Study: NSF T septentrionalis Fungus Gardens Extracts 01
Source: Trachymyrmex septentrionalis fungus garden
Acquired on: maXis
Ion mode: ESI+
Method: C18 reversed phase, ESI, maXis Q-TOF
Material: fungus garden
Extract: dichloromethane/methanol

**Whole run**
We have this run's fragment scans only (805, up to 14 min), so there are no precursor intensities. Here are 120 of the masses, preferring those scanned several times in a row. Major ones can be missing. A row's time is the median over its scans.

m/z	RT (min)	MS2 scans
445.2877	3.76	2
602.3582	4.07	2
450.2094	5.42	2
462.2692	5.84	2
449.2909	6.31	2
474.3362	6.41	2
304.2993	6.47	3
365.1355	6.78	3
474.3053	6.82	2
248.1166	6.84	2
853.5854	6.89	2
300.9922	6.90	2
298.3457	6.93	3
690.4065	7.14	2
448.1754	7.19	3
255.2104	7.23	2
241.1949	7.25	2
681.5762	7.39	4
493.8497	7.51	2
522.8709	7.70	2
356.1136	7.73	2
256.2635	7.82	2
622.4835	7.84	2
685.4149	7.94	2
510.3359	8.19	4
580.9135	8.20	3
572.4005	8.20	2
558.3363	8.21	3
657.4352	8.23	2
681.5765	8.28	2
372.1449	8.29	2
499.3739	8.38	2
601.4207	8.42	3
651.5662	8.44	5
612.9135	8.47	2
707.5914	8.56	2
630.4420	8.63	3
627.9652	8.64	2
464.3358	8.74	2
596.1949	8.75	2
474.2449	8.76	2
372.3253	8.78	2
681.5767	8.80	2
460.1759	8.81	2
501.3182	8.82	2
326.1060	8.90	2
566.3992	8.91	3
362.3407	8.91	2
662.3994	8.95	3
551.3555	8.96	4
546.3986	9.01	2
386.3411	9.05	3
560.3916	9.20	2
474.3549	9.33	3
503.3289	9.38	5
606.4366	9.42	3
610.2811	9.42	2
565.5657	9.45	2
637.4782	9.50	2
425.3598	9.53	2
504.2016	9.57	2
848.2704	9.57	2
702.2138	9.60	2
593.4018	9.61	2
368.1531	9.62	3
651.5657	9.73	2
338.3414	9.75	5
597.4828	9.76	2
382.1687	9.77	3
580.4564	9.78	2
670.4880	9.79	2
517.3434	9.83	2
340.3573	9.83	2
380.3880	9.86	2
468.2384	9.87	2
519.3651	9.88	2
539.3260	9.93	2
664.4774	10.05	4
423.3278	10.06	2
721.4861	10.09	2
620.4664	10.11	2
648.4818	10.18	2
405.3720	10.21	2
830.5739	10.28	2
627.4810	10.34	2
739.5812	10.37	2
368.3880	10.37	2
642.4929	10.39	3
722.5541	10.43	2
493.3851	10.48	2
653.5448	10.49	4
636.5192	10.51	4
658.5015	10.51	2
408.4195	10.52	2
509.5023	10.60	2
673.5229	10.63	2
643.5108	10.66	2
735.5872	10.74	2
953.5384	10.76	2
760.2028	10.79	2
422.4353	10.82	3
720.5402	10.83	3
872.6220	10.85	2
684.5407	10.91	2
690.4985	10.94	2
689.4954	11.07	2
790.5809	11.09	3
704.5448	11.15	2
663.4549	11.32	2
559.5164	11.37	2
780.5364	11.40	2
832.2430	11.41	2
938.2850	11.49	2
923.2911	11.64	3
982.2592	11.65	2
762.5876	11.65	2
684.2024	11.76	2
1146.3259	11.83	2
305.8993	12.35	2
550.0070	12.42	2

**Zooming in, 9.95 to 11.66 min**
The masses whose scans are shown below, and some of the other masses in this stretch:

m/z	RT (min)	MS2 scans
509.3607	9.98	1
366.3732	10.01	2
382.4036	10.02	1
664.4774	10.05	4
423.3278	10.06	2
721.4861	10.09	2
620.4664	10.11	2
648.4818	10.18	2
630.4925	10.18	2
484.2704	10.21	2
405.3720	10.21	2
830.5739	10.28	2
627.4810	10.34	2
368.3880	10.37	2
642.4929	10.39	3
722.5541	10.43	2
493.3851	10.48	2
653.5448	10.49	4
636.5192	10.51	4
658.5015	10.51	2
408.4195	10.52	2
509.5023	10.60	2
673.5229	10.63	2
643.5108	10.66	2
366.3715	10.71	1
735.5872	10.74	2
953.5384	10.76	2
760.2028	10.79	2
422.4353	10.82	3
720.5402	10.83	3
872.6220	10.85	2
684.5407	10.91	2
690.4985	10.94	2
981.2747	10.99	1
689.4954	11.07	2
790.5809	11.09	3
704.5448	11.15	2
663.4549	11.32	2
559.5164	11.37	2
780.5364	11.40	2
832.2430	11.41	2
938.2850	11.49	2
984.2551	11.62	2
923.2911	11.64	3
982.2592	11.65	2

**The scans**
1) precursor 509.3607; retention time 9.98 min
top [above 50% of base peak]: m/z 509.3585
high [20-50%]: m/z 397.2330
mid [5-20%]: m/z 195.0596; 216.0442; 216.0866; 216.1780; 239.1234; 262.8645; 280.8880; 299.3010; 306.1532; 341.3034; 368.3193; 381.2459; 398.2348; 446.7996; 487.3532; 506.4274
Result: Tentative composition C31H50NaO4+. This ion alone may not settle the call.

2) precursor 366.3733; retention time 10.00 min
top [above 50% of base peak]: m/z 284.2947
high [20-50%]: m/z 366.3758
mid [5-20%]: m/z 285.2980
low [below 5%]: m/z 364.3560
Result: [M+H]+ of C24H47NO; a weak lead is N-cyclohexyloctadecanamide, CCCCCCCCCCCCCCCCCC(=O)NC1CCCCC1 or something close to it. Estimated probability 0.65.
Assigned peaks: 284.2947 C18H38NO+ (loss of C6H10) | 366.3758 precursor

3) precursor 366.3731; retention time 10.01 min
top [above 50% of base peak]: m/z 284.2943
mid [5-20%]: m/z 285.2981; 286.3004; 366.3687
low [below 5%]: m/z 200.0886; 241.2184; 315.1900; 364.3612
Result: Likely N-cyclohexyloctadecanamide, CCCCCCCCCCCCCCCCCC(=O)NC1CCCCC1 or a close isomer (C24H47NO, [M+H]+). This scan alone may not settle the call. Estimated probability 0.73.
Assigned peaks: 284.2943 C18H38NO+ (loss of C6H10) | 366.3687 precursor

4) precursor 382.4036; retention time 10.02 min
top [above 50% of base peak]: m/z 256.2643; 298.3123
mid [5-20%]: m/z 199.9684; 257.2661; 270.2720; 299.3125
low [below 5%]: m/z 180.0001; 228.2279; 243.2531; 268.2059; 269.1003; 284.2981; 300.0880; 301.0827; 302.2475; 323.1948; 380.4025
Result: Tentative composition C25H52NO+. This scan alone may not settle the call. Estimated probability 0.76.
Ranked candidates for C25H51NO [M+H]+: amylamine-C20:0, CCCCCCCCCCCCCCCCCCCC(=O)NCCCCC: 0.12 | N-tridecyldodecanamide, CCCCCCCCCCCCCNC(=O)CCCCCCCCCCC: 0.03 | none of these: 0.85
Assigned peaks: 256.2643 C16H34NO+

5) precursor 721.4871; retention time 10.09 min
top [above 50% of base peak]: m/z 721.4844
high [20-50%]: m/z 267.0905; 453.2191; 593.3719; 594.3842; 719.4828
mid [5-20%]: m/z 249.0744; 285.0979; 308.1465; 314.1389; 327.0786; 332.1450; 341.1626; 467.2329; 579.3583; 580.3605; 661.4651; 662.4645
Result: Precursor loses C2H4O2 to 661.4651.

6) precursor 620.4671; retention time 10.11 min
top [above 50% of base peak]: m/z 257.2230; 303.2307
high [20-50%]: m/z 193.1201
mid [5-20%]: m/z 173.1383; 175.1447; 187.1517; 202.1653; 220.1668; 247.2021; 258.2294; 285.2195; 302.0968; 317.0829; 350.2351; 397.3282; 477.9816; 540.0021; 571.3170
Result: Tentative composition C40H62NO4+. This scan alone may not settle the call. Some main peaks are unassigned, so the spectrum may be mixed.

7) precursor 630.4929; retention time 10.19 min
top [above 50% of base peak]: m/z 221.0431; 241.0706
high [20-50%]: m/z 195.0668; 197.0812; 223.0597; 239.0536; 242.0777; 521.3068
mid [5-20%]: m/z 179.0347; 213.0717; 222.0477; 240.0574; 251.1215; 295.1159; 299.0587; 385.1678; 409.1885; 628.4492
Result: Tentative composition C35H68NO8+. This scan alone may not settle the call. Estimated probability 0.83.
Assigned peaks: 195.0668 C13H9NO+• | 197.0812 C10H13O4+ | 223.0597 C11H11O5+ | 241.0706 C11H13O6+ | 242.0777 C11H14O6+• | 295.1159 C15H19O6+

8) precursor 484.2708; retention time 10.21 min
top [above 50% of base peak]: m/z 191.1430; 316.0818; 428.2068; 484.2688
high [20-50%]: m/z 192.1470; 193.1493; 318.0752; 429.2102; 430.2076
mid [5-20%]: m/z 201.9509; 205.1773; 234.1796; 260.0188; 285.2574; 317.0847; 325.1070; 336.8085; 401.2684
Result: Ion C29H34N5O2+, likely [M+H]+ of C29H33N5O2; structure open. This scan alone may not settle the call. Estimated probability 0.71.
Assigned peaks: 191.1430 C13H19O+ | 316.0818 C17H10N5O2+ | 325.1070 C20H13N4O+ | 401.2684 C26H33N4+ (loss of C3HNO2) | 428.2068 C25H26N5O2+ (loss of C4H8) | 484.2688 precursor

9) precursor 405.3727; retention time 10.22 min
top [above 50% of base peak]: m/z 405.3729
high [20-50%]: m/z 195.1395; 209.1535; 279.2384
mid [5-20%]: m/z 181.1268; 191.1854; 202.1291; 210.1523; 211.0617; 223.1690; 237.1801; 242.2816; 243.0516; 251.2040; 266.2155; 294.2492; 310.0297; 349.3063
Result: Tentative composition C27H49O2+.

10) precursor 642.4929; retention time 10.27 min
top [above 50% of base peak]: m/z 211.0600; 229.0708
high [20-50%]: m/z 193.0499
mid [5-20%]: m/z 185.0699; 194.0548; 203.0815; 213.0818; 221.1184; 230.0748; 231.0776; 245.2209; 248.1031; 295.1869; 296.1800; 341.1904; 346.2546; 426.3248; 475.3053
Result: Tentative composition C36H68NO8+. This ion alone may not settle the call. Estimated probability 0.56.
Assigned peaks: 193.0499 C10H9O4+ | 211.0600 C10H11O5+ | 229.0708 C10H13O6+

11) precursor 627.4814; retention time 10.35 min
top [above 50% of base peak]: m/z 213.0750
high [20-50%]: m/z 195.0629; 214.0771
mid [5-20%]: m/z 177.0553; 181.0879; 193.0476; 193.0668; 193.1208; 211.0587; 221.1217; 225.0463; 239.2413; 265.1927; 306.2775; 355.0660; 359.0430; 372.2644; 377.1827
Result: Tentative composition C36H67O8+. This ion alone may not settle the call. Estimated probability 0.54.
Assigned peaks: 177.0553 C10H9O3+ | 213.0750 C10H13O5+

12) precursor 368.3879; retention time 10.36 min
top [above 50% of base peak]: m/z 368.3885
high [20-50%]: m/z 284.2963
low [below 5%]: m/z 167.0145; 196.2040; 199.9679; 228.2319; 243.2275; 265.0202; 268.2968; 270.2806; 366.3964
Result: Tentative composition C24H50NO+. This scan alone may not settle the call.

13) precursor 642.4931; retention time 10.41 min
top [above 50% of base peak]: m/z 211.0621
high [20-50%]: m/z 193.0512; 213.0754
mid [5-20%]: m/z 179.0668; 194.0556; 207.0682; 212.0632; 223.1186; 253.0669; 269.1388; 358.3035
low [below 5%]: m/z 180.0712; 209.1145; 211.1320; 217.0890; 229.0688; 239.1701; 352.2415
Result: Tentative composition C36H68NO8+. This ion alone may not settle the call. Estimated probability 0.89.
Assigned peaks: 193.0512 C13H7NO+• | 211.0621 C13H9NO2+• | 211.1320 C12H19O3+ | 213.0754 C10H13O5+ | 269.1388 C14H21O5+

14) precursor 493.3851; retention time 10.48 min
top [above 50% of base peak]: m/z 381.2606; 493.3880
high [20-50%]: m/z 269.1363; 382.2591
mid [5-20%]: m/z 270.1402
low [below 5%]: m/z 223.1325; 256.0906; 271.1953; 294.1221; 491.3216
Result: Ion C28H54NaO5+, likely [M+Na]+ of C28H54O5; structure open. Estimated probability 0.83.
Ranked candidates for C28H54O5 [M+Na]+: 2-ethylhexyl 6-[6-(2-ethylhexoxy)-6-oxohexoxy]hexanoate, CCCCC(CC)COC(=O)CCCCCOCCCCCC(=O)OCC(CC)CCCC: 0.21 | CCCCC(CC)COC(=O)CC(OCC(CC)CCCC)C(=O)OCC(CC)CCCC (in silico): 0.03 | none of these: 0.76
Assigned peaks: 223.1325 C13H19O3+ | 269.1363 C12H22NaO5+ | 381.2606 C20H38NaO5+ | 493.3880 precursor

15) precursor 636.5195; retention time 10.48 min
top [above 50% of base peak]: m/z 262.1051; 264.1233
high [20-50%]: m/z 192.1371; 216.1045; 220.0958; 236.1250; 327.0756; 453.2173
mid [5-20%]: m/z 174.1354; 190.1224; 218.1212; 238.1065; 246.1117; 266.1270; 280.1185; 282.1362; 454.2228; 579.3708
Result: Tentative composition C38H70NO6+. This scan alone may not settle the call.

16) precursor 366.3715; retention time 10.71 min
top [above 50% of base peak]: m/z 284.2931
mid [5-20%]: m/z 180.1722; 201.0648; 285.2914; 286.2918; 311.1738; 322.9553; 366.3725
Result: Composition C24H48NO+; not identified further. This scan alone may not settle the call.

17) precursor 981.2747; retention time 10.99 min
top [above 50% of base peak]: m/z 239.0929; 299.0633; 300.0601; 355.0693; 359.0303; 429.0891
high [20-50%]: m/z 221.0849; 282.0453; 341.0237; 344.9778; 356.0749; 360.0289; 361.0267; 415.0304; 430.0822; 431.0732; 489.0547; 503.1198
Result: Reads as siloxane background ion. This scan alone may not settle the call. Estimated probability 0.93.

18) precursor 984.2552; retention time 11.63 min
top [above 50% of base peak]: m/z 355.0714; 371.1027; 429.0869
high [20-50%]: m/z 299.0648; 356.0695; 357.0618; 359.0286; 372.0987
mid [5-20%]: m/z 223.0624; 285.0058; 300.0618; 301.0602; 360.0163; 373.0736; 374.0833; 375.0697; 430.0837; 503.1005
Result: Reads as siloxane background ion. Estimated probability 0.95.

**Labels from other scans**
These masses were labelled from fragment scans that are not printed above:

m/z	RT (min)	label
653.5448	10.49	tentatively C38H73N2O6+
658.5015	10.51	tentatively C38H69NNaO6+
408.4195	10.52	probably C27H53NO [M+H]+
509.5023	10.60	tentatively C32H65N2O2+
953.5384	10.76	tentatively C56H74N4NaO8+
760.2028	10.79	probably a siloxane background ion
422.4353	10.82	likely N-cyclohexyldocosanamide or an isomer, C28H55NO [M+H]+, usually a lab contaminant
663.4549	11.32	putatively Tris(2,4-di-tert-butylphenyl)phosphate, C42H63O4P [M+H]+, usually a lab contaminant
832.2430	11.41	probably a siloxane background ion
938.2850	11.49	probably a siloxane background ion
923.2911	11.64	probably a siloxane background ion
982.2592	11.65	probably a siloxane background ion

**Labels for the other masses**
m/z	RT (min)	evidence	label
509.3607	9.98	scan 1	tentatively C31H50NaO4+
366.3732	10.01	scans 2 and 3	likely N-cyclohexyloctadecanamide or an isomer, C24H47NO [M+H]+, usually a lab contaminant
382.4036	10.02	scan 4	tentatively C25H52NO+
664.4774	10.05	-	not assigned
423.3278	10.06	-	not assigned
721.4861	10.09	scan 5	not assigned
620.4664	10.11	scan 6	tentatively C40H62NO4+ (the spectrum may be mixed)
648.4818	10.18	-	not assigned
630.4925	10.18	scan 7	tentatively C35H68NO8+
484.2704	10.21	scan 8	probably C29H33N5O2 [M+H]+
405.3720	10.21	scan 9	tentatively C27H49O2+
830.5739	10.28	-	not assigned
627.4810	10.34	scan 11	tentatively C36H67O8+
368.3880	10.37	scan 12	tentatively C24H50NO+
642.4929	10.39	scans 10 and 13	tentatively C36H68NO8+
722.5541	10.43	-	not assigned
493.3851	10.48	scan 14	probably C28H54O5 [M+Na]+
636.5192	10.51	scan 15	tentatively C38H70NO6+
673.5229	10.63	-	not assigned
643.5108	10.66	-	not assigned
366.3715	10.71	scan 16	probably C24H48NO+
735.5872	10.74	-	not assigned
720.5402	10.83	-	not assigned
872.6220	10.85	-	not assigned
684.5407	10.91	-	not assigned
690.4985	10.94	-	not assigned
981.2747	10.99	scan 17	probably a siloxane background ion
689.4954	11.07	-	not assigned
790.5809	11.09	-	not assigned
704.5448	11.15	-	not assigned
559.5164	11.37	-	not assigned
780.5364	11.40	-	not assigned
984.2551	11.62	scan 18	probably a siloxane background ion